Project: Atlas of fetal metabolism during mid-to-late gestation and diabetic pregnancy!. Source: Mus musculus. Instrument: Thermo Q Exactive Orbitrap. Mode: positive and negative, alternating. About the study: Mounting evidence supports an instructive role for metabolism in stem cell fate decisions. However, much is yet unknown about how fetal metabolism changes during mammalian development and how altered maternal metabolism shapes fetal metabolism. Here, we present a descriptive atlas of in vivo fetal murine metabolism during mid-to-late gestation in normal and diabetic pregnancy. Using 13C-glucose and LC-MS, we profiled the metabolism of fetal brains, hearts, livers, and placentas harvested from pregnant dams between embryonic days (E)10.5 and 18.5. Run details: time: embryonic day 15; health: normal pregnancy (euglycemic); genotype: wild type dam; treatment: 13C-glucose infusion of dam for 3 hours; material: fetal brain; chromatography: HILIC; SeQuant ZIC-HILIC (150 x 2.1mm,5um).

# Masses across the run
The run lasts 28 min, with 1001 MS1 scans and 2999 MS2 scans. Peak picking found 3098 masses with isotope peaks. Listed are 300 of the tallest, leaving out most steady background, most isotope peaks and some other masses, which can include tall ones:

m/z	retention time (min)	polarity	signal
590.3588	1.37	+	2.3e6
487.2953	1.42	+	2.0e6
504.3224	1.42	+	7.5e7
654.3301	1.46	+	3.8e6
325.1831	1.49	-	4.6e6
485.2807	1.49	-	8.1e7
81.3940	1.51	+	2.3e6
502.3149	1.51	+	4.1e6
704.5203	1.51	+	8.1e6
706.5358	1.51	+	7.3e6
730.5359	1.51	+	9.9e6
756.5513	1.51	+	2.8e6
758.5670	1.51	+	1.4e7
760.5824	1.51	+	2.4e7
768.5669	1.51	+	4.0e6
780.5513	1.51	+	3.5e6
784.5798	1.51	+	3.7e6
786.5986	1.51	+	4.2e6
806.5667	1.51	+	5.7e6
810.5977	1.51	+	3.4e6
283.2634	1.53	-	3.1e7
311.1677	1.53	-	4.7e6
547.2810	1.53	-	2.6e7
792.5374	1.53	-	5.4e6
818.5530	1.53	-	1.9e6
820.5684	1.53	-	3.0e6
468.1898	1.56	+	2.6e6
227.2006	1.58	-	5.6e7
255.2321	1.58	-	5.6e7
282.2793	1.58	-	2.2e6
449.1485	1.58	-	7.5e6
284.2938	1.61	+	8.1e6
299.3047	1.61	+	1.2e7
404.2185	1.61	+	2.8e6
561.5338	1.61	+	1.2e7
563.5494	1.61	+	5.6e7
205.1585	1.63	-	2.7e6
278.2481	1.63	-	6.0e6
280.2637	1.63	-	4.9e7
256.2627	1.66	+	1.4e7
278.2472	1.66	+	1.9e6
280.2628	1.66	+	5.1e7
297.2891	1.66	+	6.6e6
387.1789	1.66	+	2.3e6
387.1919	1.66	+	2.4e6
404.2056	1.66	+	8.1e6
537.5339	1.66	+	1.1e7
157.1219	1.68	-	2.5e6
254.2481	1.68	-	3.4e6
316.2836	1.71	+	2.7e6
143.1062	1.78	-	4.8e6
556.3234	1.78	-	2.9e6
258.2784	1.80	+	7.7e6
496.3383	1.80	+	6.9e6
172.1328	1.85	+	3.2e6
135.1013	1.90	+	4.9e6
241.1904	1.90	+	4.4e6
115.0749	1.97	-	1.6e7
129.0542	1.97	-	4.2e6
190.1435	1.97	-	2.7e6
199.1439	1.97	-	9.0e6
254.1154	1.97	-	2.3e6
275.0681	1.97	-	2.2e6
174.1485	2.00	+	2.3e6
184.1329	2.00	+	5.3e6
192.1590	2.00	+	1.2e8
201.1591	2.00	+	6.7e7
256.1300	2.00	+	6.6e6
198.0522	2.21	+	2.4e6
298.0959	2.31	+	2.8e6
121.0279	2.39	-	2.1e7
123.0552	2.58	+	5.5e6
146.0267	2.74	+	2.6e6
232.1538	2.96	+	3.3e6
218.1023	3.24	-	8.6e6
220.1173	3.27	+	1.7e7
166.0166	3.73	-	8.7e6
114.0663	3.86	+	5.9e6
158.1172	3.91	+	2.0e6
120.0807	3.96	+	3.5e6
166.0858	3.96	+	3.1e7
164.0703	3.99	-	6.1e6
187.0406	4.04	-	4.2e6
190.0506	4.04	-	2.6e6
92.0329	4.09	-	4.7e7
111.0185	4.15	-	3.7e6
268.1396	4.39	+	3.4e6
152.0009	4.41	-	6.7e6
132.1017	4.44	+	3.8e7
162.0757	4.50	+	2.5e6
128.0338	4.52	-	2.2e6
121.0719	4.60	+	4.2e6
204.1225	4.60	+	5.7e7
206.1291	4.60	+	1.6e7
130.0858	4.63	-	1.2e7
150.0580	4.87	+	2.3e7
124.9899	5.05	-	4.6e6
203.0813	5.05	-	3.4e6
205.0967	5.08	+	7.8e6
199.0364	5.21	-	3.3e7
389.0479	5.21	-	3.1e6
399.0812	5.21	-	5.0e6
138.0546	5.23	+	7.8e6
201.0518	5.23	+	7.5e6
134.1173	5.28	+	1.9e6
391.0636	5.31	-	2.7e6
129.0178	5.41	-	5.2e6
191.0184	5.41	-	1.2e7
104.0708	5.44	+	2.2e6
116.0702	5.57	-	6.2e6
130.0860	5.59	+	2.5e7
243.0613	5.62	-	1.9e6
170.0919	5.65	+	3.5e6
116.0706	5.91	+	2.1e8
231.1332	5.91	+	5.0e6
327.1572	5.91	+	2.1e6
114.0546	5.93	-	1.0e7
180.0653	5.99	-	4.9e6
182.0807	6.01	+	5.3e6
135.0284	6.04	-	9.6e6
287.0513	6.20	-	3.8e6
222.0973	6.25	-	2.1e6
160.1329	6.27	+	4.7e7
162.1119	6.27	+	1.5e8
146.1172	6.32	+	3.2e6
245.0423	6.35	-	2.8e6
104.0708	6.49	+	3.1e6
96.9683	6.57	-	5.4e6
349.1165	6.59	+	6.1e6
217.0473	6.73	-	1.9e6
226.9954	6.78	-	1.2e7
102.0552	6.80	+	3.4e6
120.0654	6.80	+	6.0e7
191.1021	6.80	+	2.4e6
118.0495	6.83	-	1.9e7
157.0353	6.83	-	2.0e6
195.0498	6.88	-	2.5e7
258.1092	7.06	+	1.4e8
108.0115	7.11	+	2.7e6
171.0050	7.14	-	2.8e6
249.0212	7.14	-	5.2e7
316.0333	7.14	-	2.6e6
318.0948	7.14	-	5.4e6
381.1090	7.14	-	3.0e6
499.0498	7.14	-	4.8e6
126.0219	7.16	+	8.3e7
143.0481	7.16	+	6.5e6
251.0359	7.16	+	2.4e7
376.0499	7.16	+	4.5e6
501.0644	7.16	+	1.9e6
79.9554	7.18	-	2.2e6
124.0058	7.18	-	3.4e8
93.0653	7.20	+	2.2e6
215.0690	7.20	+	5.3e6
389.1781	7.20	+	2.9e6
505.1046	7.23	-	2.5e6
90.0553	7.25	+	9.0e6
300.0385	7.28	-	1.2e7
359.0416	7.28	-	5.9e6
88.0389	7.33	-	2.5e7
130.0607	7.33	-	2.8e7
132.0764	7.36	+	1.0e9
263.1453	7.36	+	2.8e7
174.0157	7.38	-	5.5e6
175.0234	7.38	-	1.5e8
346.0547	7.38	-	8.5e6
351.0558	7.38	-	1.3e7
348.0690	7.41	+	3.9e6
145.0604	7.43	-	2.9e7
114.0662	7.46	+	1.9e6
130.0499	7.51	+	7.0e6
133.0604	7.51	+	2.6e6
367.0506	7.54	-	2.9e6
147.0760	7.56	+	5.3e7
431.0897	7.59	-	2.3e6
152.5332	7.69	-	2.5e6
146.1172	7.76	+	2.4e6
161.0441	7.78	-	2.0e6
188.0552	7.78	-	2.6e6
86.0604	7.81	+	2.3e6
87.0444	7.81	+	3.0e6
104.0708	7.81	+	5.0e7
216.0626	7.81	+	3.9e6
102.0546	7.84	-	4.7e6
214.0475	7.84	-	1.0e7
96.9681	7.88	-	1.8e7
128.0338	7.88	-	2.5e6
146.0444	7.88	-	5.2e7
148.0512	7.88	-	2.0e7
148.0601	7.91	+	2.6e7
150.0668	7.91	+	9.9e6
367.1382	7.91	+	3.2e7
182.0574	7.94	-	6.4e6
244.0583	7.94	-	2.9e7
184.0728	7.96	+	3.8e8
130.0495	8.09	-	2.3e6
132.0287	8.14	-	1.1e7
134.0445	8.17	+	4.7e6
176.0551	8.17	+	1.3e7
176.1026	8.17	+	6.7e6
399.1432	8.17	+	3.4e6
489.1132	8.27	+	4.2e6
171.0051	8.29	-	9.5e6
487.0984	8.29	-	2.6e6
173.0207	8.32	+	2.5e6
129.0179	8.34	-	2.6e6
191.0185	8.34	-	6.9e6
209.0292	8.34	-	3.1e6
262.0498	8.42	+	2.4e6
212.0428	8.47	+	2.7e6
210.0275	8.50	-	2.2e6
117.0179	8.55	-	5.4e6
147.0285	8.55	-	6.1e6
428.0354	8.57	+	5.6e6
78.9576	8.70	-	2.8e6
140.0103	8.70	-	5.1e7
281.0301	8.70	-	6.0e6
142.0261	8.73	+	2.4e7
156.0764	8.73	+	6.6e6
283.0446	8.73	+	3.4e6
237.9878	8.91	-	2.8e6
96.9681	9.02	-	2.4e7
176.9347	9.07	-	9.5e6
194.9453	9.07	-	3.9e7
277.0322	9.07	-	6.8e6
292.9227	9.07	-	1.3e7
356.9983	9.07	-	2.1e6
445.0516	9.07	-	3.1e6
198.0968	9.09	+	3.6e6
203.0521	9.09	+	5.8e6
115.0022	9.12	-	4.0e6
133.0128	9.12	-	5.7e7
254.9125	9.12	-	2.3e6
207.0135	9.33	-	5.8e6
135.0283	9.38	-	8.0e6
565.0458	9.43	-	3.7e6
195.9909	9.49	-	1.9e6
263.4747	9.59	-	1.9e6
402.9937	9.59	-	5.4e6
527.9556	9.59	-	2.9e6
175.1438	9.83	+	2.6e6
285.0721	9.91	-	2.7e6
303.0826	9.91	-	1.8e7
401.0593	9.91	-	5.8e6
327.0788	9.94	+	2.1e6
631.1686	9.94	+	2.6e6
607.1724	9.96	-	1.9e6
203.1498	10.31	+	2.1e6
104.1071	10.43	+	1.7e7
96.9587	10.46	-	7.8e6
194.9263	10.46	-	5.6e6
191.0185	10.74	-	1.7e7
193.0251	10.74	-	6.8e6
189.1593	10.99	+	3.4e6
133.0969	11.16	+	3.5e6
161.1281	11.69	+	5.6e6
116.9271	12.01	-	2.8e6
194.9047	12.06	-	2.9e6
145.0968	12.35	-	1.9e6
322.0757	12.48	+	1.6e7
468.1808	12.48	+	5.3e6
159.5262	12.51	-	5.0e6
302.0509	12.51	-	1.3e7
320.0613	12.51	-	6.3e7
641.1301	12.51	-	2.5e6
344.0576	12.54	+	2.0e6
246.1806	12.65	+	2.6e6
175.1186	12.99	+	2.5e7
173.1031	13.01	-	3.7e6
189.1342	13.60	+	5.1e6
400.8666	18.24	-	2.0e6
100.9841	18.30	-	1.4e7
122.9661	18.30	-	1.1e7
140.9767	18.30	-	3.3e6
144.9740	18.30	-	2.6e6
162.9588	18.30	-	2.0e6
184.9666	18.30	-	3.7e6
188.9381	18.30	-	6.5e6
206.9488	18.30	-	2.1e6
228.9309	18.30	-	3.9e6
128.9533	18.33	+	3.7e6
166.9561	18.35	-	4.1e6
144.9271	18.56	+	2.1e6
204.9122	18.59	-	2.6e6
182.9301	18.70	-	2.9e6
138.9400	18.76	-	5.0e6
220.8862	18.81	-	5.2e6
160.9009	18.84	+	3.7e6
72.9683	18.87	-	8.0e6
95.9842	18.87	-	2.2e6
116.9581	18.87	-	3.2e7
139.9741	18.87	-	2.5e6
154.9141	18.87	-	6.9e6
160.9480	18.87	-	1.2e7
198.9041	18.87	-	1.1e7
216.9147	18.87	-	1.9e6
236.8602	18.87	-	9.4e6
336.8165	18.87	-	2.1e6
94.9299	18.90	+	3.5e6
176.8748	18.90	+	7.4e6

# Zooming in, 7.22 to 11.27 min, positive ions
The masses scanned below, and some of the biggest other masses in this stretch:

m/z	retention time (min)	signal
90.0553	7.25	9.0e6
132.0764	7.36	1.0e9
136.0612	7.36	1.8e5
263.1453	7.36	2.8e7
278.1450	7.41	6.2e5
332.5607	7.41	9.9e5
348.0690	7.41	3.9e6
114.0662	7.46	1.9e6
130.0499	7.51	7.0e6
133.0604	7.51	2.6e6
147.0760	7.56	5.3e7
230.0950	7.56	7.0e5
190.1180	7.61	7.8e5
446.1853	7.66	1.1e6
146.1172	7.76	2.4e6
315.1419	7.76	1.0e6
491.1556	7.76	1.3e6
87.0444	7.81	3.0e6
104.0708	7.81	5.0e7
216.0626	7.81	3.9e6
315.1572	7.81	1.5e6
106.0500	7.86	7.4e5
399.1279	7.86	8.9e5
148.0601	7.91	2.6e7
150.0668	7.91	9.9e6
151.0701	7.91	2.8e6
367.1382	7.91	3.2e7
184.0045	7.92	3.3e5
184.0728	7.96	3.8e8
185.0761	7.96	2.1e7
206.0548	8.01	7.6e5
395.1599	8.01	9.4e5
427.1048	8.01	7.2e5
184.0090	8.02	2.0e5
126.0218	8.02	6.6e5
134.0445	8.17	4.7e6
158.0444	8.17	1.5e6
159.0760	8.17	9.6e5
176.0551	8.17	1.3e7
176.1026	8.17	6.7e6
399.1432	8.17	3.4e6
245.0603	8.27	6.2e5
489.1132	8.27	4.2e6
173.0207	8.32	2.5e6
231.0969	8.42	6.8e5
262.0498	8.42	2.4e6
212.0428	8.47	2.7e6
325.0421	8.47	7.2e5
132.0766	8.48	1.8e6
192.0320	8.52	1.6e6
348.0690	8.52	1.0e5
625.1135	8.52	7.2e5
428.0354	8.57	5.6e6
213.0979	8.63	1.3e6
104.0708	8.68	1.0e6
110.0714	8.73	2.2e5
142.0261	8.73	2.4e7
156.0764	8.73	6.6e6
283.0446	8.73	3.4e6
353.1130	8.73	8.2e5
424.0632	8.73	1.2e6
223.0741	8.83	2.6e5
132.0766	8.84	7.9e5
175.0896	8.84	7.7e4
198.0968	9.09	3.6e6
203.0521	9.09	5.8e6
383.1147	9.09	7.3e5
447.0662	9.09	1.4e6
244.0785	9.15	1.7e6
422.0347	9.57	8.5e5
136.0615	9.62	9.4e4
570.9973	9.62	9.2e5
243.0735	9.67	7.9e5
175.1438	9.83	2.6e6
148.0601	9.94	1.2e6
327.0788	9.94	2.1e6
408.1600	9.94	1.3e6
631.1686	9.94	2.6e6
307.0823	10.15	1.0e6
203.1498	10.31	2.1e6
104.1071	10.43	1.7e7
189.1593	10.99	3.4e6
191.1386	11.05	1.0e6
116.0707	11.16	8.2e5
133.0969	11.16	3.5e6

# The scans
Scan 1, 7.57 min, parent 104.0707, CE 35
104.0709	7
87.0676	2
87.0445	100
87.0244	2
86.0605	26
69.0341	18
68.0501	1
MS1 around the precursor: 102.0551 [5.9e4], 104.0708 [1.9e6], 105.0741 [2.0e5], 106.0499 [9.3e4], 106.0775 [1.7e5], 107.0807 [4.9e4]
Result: [M+H]+ of C4H9NO2, probably gamma-Aminobutyric acid, NCCCC(=O)O.
Structure candidates for C4H9NO2 [M+H]+, most likely first:
- gamma-Aminobutyric acid, NCCCC(=O)O (75%)
- not listed (25%)
Annotated peaks:
- m/z 104.0709 precursor
- m/z 87.0445 C4H7O2+
- m/z 86.0605 C4H8NO+
- m/z 69.0341 C4H5O+

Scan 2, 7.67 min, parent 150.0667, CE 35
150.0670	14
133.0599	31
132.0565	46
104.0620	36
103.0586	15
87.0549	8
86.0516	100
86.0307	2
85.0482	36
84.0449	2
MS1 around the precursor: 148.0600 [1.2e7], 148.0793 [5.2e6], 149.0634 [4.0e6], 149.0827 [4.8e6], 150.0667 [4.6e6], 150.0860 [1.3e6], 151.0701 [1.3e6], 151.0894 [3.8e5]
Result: Composition C5H10NO4+; not identified further. What was isolated is the M+2 isotope of that ion.

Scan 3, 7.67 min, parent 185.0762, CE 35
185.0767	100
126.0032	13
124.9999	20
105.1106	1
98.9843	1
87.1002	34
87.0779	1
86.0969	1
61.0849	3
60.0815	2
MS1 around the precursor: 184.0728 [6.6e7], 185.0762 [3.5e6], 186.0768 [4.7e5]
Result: Composition C5H15NO4P+; not identified further. What was isolated is the M+1 isotope of that ion.

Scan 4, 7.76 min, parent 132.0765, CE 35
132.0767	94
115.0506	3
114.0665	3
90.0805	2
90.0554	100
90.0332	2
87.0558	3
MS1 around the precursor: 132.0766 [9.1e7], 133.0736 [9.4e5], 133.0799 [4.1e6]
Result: [M+H]+ of C4H9N3O2, probably Creatine, CN(CC(=O)O)C(=N)N.
Structure candidates for C4H9N3O2 [M+H]+, most likely first:
- Creatine, CN(CC(=O)O)C(=N)N (85%)
- not listed (15%)
Annotated peaks:
- m/z 132.0767 precursor
- m/z 90.0554 C3H8NO2+

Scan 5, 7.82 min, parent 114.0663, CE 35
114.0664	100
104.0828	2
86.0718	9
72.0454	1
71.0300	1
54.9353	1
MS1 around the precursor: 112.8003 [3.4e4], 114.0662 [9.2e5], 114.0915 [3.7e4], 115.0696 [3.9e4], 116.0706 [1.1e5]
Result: Tentatively Creatinine, CN1CC(=O)NC1=N (C4H7N3O, [M+H]+).
Structure candidates, most likely first:
- Creatinine, CN1CC(=O)NC1=N as [M+H]+ (53%)
- Creatine, CN(CC(=O)O)C(=N)N as [M+H-H2O]+ (12%)
- not listed (35%)
Annotated peaks:
- m/z 114.0664 precursor
- m/z 86.0718 C3H8N3+
- m/z 72.0454 C3H6NO+

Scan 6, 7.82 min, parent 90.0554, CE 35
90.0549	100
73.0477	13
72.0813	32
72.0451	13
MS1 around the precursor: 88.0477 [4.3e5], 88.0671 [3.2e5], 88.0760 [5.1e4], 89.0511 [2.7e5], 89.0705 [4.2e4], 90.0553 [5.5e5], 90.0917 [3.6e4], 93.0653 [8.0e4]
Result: Composition C3H8NO2+; not identified further.

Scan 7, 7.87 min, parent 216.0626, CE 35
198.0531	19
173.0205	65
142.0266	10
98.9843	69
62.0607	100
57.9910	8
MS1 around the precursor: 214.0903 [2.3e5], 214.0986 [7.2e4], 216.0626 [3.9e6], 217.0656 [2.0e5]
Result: [M+H]+ of C5H14NO6P, probably glycerol-3-phosphoethanolamine, NCCOP(=O)(O)OCC(O)CO. Likely class: Glycerophospholipids.
Structure candidates for C5H14NO6P [M+H]+, most likely first:
- glycerol-3-phosphoethanolamine, NCCOP(=O)(O)OCC(O)CO (87%)
- not listed (13%)
Annotated peaks:
- m/z 198.0531 C5H13NO5P+
- m/z 173.0205 C3H10O6P+
- m/z 142.0266 C2H9NO4P+
- m/z 98.9843 H4O4P+
- m/z 62.0607 C2H8NO+

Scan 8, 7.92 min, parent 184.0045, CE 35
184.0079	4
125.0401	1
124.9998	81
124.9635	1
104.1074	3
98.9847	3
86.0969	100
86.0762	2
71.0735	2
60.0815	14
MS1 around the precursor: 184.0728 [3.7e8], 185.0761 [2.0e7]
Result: Not annotated. The spectrum may be mixed.

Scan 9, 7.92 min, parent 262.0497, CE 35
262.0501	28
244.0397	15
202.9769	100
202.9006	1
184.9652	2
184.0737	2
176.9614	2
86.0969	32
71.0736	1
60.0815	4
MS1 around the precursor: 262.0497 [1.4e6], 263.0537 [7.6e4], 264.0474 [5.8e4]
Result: Losses from the precursor: H2O to 244.0397, C3H9N to 202.9769. Low-mass fragments fit 86.0969 C5H12N+. Tentative formulas, best first: C6H17NO6PS+ 0.34.

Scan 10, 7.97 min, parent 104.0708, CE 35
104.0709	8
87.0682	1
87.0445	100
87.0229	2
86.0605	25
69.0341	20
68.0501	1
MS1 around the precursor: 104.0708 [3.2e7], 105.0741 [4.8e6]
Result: Losses from the precursor: NH3 to 87.0445, H2O to 86.0605, H2O + NH3 to 69.0341. Low-mass fragments fit 87.0445 C4H7O2+, 86.0605 C4H8NO+. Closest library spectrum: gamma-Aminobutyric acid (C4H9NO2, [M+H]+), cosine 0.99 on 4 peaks; too weak to name it.

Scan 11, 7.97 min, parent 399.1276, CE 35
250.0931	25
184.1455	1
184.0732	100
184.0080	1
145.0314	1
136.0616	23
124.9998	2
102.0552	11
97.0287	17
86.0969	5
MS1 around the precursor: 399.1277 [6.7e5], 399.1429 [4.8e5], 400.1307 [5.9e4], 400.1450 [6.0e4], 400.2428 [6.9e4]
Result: Low-mass fragments fit 136.0616 C5H6N5+, 102.0552 C4H8NO2+, 97.0287 C5H5O2+.

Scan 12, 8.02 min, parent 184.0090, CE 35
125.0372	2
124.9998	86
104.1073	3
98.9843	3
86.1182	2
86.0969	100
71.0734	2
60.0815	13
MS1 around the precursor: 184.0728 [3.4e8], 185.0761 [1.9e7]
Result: No annotation. The spectrum may be mixed.

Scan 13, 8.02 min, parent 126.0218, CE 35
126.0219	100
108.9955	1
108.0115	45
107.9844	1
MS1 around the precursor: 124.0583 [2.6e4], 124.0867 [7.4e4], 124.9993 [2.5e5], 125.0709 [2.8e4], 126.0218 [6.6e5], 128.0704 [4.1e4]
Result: Tentatively Taurine, NCCS(=O)(=O)O (C2H7NO3S, [M+H]+).
Structure candidates for C2H7NO3S [M+H]+, most likely first:
- Taurine, NCCS(=O)(=O)O (66%)
- not listed (34%)
Annotated peaks:
- m/z 126.0219 precursor
- m/z 108.0115 C2H6NO2S+

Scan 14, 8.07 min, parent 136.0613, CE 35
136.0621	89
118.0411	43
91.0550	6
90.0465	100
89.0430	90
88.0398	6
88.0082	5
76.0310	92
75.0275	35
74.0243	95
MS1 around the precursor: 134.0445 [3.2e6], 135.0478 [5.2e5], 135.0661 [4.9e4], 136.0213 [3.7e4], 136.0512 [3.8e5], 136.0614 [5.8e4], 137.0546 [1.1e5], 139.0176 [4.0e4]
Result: Low-mass fragments fit 88.0398 C3H6NO2+, 74.0243 C2H4NO2+. The spectrum may be mixed.

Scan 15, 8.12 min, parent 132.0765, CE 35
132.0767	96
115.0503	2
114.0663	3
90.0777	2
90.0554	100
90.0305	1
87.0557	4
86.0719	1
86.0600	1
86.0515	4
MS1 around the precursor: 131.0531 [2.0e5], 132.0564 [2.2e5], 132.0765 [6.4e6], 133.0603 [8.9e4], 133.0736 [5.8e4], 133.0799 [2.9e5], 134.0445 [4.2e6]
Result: [M+H]+ of C4H9N3O2, probably Creatine, CN(CC(=O)O)C(=N)N.
Structure candidates for C4H9N3O2 [M+H]+, most likely first:
- Creatine, CN(CC(=O)O)C(=N)N (85%)
- not listed (15%)
Annotated peaks:
- m/z 132.0767 precursor
- m/z 90.0554 C3H8NO2+

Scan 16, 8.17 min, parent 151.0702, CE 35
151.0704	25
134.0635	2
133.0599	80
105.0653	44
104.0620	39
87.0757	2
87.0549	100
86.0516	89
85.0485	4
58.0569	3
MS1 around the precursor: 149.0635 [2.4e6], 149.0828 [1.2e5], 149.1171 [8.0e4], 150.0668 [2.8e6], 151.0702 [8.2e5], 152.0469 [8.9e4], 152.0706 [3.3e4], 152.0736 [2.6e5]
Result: Losses from the precursor: H2O to 133.0599, CH2O2 to 105.0653, CH2O2 + H2O to 87.0549. Low-mass fragments fit 105.0653 C3H9N2O2+, 87.0549 C3H7N2O+.

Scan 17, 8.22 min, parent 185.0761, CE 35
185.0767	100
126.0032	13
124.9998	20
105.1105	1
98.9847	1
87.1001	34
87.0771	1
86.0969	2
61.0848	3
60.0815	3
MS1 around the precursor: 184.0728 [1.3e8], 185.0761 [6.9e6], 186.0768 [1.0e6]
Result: Composition C5H15NO4P+; not identified further. What was isolated is the M+1 isotope of that ion.

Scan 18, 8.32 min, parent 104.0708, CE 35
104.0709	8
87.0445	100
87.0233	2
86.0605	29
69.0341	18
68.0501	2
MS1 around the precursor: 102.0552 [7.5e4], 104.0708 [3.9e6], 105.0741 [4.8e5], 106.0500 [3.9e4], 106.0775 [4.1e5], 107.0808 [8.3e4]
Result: [M+H]+ of C4H9NO2, probably gamma-Aminobutyric acid, NCCCC(=O)O.
Structure candidates for C4H9NO2 [M+H]+, most likely first:
- gamma-Aminobutyric acid, NCCCC(=O)O (75%)
- not listed (25%)
Annotated peaks:
- m/z 104.0709 precursor
- m/z 87.0445 C4H7O2+
- m/z 86.0605 C4H8NO+
- m/z 69.0341 C4H5O+

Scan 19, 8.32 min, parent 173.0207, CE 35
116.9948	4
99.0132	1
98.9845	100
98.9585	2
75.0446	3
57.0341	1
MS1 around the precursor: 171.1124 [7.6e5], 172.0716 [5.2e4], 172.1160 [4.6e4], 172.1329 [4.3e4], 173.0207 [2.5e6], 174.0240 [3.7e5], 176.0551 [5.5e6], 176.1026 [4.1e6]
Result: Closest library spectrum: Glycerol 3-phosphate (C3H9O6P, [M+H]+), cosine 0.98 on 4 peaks; too weak to name it.

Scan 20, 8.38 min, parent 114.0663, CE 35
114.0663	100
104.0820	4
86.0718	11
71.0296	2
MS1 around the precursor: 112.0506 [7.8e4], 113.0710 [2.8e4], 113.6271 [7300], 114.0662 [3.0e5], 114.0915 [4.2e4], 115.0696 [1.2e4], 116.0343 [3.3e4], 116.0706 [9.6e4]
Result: Tentatively Creatinine, CN1CC(=O)NC1=N (C4H7N3O, [M+H]+).
Structure candidates, most likely first:
- Creatinine, CN1CC(=O)NC1=N as [M+H]+ (53%)
- Creatine, CN(CC(=O)O)C(=N)N as [M+H-H2O]+ (12%)
- not listed (35%)
Annotated peaks:
- m/z 114.0663 precursor
- m/z 86.0718 C3H8N3+

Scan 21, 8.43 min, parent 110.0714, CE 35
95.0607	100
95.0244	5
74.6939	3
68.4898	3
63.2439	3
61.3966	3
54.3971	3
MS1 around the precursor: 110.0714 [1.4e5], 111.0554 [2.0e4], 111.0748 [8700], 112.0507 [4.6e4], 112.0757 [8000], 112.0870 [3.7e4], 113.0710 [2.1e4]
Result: Ion formula probably C5H8N3+. May be an in-source fragment.

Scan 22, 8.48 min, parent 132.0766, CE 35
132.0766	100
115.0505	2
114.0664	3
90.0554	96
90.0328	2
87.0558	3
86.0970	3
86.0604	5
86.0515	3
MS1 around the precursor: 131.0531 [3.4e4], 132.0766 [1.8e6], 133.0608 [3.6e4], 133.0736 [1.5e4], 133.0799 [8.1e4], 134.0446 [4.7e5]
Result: Tentatively Creatine, CN(CC(=O)O)C(=N)N (C4H9N3O2, [M+H]+). Likely class: Carboxylic acids and derivatives.
Structure candidates for C4H9N3O2 [M+H]+, most likely first:
- Creatine, CN(CC(=O)O)C(=N)N (68%)
- not listed (32%)
Annotated peaks:
- m/z 132.0766 precursor
- m/z 90.0554 C3H8NO2+

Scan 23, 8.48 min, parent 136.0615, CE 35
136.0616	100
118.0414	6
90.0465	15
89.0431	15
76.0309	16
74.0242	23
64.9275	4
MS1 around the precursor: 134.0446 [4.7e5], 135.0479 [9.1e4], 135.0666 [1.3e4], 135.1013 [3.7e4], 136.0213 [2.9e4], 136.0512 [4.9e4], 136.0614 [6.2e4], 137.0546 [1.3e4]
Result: Ion formula probably C5H6N5+. May be an in-source fragment. The spectrum may be mixed.

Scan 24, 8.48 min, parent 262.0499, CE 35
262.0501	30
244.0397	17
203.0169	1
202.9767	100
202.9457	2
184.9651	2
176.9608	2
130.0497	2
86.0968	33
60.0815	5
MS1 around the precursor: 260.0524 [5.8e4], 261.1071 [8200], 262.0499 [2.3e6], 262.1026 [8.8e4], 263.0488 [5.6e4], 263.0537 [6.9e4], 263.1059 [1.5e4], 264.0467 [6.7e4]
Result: Losses from the precursor: H2O to 244.0397, C3H9N to 202.9767. Low-mass fragments fit 86.0968 C5H12N+. Tentative formulas, best first: C6H17NO6PS+ 0.39; C11H13NNaO3S+ 0.18.

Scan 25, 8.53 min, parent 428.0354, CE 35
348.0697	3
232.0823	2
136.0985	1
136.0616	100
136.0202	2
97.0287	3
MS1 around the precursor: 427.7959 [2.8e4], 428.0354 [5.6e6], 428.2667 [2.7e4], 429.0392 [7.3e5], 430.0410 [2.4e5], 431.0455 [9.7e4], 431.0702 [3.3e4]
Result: Tentatively Adenosine 5'-diphosphate, Nc1ncnc2c1ncn2C1OC(COP(=O)(O)OP(=O)(O)O)C(O)C1O (C10H15N5O10P2, [M+H]+).
Structure candidates for C10H15N5O10P2 [M+H]+, most likely first:
- Adenosine 5'-diphosphate, Nc1ncnc2c1ncn2C1OC(COP(=O)(O)OP(=O)(O)O)C(O)C1O (69%)
- Adenosine 3',5'-diphosphate, Nc1ncnc2c1ncn2C1OC(COP(=O)(O)O)C(OP(=O)(O)O)C1O (5%)
- not listed (26%)
Annotated peaks:
- m/z 136.0616 C5H6N5+

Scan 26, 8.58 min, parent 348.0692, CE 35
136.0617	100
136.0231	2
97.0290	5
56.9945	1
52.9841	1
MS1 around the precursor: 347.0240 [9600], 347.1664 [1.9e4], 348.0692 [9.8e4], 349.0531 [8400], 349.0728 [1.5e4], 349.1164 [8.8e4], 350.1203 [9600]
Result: Ion C10H15N5O7P+, likely [M+H]+ of C10H14N5O7P; structure open.
Structure candidates for C10H14N5O7P [M+H]+, most likely first:
- adenosine 5'-monophosphate, Nc1ncnc2c1ncn2C1OC(COP(=O)(O)O)C(O)C1O (44%)
- 2'-Adenylic acid, Nc1ncnc2c1ncn2C1OC(CO)C(O)C1OP(=O)(O)O (5%)
- Alpha-adenosine monophosphate, Nc1ncnc2ncn(C3OC(COP(=O)(O)O)C(O)C3O)c12 (4%)
- 3'-AMP, Nc1ncnc2c1ncn2C1OC(CO)C(OP(=O)(O)O)C1O (3%)
- not listed (44%)
Annotated peaks:
- m/z 136.0617 C5H6N5+
- m/z 97.0290 C5H5O2+

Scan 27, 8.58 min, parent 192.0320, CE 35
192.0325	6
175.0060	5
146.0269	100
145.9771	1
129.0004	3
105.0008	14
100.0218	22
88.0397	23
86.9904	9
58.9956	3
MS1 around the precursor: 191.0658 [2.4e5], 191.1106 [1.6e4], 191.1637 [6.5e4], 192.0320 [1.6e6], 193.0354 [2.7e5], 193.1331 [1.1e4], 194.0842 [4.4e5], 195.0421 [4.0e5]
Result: Tentatively 2-methyl-1,3-thiazolidine-2,4-dicarboxylic acid, CC1(C(=O)O)NC(C(=O)O)CS1 (C6H9NO4S, [M+H]+).
Structure candidates for C6H9NO4S [M+H]+, most likely first:
- 2-methyl-1,3-thiazolidine-2,4-dicarboxylic acid, CC1(C(=O)O)NC(C(=O)O)CS1 (50%)
- 2-(carboxymethyl)-1,3-thiazolidine-4-carboxylic acid, O=C(O)CC1NC(C(=O)O)CS1 (8%)
- 2-methyl-1,3-thiazolidine-2,5-dicarboxylic acid, CC1(C(=O)O)NCC(C(=O)O)S1 (5%)
- thiomorpholine-3,5-dicarboxylic acid, O=C(O)C1CSCC(C(=O)O)N1 (4%)
- not listed (33%)
Annotated peaks:
- m/z 192.0325 precursor
- m/z 175.0060 C6H7O4S+
- m/z 146.0269 C5H8NO2S+
- m/z 105.0008 C3H5O2S+
- m/z 100.0218 C4H6NS+
- m/z 88.0397 C3H6NO2+
- m/z 86.9904 C3H3OS+

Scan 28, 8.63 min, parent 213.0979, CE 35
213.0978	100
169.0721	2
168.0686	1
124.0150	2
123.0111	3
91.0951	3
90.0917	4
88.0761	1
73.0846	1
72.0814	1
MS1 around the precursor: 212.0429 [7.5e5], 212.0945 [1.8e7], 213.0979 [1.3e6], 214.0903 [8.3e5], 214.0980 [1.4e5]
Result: Composition C7H18NO4S+; not identified further. What was isolated is the M+1 isotope of that ion.

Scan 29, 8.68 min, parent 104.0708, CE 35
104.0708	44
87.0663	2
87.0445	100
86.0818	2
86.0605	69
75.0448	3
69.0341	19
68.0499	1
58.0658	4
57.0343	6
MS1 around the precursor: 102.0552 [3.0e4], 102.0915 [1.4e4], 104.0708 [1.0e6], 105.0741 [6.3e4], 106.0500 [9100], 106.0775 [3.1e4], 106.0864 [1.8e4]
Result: [M+H]+ of C4H9NO2, probably gamma-Aminobutyric acid, NCCCC(=O)O.
Structure candidates for C4H9NO2 [M+H]+, most likely first:
- gamma-Aminobutyric acid, NCCCC(=O)O (74%)
- not listed (26%)
Annotated peaks:
- m/z 104.0708 precursor
- m/z 87.0445 C4H7O2+
- m/z 86.0605 C4H8NO+
- m/z 69.0341 C4H5O+
- m/z 57.0343 C3H5O+

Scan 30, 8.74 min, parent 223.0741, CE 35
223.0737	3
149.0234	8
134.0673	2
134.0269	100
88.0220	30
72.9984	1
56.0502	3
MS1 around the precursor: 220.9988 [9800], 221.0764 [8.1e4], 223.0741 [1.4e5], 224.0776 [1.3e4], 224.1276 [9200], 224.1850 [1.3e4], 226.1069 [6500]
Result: [M+H]+ of C7H14N2O4S, probably Cystathionine, NC(CCSCC(N)C(=O)O)C(=O)O. Likely class: Carboxylic acids and derivatives.
Structure candidates for C7H14N2O4S [M+H]+, most likely first:
- Cystathionine, NC(CCSCC(N)C(=O)O)C(=O)O (88%)
- not listed (12%)
Annotated peaks:
- m/z 223.0737 precursor
- m/z 134.0269 C4H8NO2S+
- m/z 88.0220 C3H6NS+

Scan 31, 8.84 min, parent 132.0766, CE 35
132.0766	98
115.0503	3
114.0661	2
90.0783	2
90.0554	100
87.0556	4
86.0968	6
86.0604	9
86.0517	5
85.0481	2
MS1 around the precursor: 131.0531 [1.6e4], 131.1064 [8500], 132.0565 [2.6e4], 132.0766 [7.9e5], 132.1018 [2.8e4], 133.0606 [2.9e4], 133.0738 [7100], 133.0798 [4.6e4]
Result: Tentatively Creatine, CN(CC(=O)O)C(=N)N (C4H9N3O2, [M+H]+).
Structure candidates for C4H9N3O2 [M+H]+, most likely first:
- Creatine, CN(CC(=O)O)C(=N)N (68%)
- not listed (32%)
Annotated peaks:
- m/z 132.0766 precursor
- m/z 90.0554 C3H8NO2+

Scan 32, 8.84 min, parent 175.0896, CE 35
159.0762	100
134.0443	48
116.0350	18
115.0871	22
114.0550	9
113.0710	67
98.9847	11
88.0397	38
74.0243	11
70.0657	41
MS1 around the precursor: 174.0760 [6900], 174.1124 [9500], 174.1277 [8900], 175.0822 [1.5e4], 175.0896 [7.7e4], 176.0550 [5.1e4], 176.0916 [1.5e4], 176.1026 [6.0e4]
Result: Low-mass fragments fit 115.0871 C5H11N2O+, 113.0710 C5H9N2O+, 70.0657 C4H8N+.

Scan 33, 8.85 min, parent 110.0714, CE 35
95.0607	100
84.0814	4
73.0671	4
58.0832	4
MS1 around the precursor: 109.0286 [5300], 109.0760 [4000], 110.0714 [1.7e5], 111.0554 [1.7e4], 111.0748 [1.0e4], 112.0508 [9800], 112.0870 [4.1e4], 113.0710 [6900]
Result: Ion formula probably C5H8N3+.

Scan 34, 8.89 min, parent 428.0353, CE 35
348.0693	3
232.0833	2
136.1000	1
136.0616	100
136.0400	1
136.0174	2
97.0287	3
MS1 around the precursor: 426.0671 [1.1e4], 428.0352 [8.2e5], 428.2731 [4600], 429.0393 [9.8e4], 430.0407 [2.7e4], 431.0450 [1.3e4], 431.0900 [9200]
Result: Tentatively Adenosine 5'-diphosphate, Nc1ncnc2c1ncn2C1OC(COP(=O)(O)OP(=O)(O)O)C(O)C1O (C10H15N5O10P2, [M+H]+). Likely class: Purine nucleotides.
Structure candidates for C10H15N5O10P2 [M+H]+, most likely first:
- Adenosine 5'-diphosphate, Nc1ncnc2c1ncn2C1OC(COP(=O)(O)OP(=O)(O)O)C(O)C1O (69%)
- Adenosine 3',5'-diphosphate, Nc1ncnc2c1ncn2C1OC(COP(=O)(O)O)C(OP(=O)(O)O)C1O (5%)
- not listed (26%)
Annotated peaks:
- m/z 136.0616 C5H6N5+

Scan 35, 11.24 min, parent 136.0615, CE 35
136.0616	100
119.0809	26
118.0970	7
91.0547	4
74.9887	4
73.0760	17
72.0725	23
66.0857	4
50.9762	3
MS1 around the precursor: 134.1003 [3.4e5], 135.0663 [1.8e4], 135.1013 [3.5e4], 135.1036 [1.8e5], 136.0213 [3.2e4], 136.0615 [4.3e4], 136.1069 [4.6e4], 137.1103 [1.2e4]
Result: Ion formula probably C5H6N5+. The spectrum may be mixed.

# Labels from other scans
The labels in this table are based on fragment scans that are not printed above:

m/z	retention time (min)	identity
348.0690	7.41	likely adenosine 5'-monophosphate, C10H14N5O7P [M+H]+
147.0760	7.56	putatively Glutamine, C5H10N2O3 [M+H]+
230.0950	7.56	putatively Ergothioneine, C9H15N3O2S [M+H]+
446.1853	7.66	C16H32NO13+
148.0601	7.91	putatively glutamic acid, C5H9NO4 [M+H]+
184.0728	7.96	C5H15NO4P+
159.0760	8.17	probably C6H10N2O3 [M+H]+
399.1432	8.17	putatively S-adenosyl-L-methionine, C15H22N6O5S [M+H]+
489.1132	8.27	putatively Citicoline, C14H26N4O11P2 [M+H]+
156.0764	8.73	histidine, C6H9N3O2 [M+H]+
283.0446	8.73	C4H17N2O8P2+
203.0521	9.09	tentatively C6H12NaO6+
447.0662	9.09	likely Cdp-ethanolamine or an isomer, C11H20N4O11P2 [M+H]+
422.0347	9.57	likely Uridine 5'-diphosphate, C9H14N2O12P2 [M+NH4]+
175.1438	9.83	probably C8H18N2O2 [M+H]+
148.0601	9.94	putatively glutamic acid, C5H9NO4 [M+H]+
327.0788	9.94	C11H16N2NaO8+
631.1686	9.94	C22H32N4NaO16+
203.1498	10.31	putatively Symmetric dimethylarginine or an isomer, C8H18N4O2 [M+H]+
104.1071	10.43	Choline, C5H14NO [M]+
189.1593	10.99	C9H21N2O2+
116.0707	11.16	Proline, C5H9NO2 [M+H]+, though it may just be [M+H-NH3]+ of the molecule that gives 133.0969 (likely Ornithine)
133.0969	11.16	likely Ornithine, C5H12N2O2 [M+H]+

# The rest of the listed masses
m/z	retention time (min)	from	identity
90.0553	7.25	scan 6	probably C3H8NO2+
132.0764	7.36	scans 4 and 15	likely Creatine, C4H9N3O2 [M+H]+
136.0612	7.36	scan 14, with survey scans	probably an isotope peak of 133.0604
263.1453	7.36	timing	probably [2M+H]+ of the molecule that gives 132.0764 (likely Creatine)
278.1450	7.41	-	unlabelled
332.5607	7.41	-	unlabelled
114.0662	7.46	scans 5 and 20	tentatively Creatinine, C4H7N3O [M+H]+
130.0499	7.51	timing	probably [M+H-NH3]+ of the molecule that gives 147.0760 (putatively Glutamine)
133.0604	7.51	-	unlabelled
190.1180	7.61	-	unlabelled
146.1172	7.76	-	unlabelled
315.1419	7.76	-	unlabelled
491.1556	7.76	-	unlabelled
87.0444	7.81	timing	probably [M+H-NH3]+ of the molecule that gives 104.0708 (likely gamma-Aminobutyric acid)
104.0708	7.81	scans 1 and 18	likely gamma-Aminobutyric acid, C4H9NO2 [M+H]+
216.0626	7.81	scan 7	likely glycerol-3-phosphoethanolamine, C5H14NO6P [M+H]+
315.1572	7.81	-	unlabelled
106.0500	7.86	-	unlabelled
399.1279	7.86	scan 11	unlabelled
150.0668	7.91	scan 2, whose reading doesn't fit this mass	unlabelled
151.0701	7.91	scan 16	unlabelled
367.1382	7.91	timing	probably [2M+H]+ of the molecule that gives 184.0728 (C5H14NO4P)
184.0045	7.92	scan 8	unlabelled
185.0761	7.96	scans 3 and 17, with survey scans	probably an isotope peak of 184.0728
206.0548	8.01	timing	probably [M+Na]+ of the molecule that gives 184.0728 (C5H14NO4P)
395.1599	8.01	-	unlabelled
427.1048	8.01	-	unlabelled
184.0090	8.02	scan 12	unlabelled
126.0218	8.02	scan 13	tentatively Taurine, C2H7NO3S [M+H]+
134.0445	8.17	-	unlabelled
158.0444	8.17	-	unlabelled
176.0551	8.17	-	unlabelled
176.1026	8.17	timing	probably [M+NH4]+ of the molecule that gives 159.0760 (C6H10N2O3)
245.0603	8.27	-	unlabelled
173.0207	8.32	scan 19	unlabelled
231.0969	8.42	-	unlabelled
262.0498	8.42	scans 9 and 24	unlabelled
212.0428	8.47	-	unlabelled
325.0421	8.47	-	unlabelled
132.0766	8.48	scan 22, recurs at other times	tentatively Creatine, C4H9N3O2 [M+H]+ (perhaps background, or a peak's tail)
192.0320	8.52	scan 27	tentatively 2-methyl-1,3-thiazolidine-2,4-dicarboxylic acid, C6H9NO4S [M+H]+
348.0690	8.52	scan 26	probably C10H14N5O7P [M+H]+
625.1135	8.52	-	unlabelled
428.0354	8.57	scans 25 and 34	tentatively Adenosine 5'-diphosphate, C10H15N5O10P2 [M+H]+
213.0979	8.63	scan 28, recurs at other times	perhaps an isotope peak of C7H18NO4S+ (perhaps background, or a peak's tail)
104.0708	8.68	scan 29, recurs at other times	likely gamma-Aminobutyric acid, C4H9NO2 [M+H]+ (perhaps background, or a peak's tail)
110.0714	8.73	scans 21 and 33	tentatively C5H8N3+
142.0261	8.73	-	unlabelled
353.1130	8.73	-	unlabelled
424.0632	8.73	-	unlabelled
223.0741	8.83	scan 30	likely Cystathionine, C7H14N2O4S [M+H]+
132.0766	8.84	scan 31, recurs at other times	tentatively Creatine, C4H9N3O2 [M+H]+ (perhaps background, or a peak's tail)
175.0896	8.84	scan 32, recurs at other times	unlabelled (perhaps background, or a peak's tail)
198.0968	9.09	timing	probably [M+NH4]+ of the molecule that gives 203.0521 (tentatively C6H12O6)
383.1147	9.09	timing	probably [2M+Na]+ of the molecule that gives 203.0521 (tentatively C6H12O6)
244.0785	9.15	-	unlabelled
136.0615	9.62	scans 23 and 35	tentatively C5H6N5+ (the spectrum may be mixed)
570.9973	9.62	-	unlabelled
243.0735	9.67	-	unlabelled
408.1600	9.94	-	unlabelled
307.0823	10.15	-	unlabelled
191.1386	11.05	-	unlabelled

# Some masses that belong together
- At 7.36 min, 2 masses probably come from one molecule, likely Creatine (C4H9N3O2): 132.0764 [M+H]+ and 263.1453 [2M+H]+.
- At 7.56 min, 2 masses probably come from one molecule, putatively Glutamine (C5H10N2O3): 147.0760 [M+H]+ and 130.0499 [M+H-NH3]+.
- At 7.81 min, 2 masses probably come from one molecule, likely gamma-Aminobutyric acid (C4H9NO2): 104.0708 [M+H]+ and 87.0444 [M+H-NH3]+.
- At 7.96 min, 3 masses probably come from one molecule, C5H14NO4P: 184.0728 [M+H]+, 206.0548 [M+Na]+ and 367.1382 [2M+H]+.
- At 8.17 min, 2 masses probably come from one molecule, C6H10N2O3: 159.0760 [M+H]+ and 176.1026 [M+NH4]+.
- At 9.09 min, 3 masses probably come from one molecule, C6H12O6: 203.0521 [M+Na]+, 198.0968 [M+NH4]+ and 383.1147 [2M+Na]+.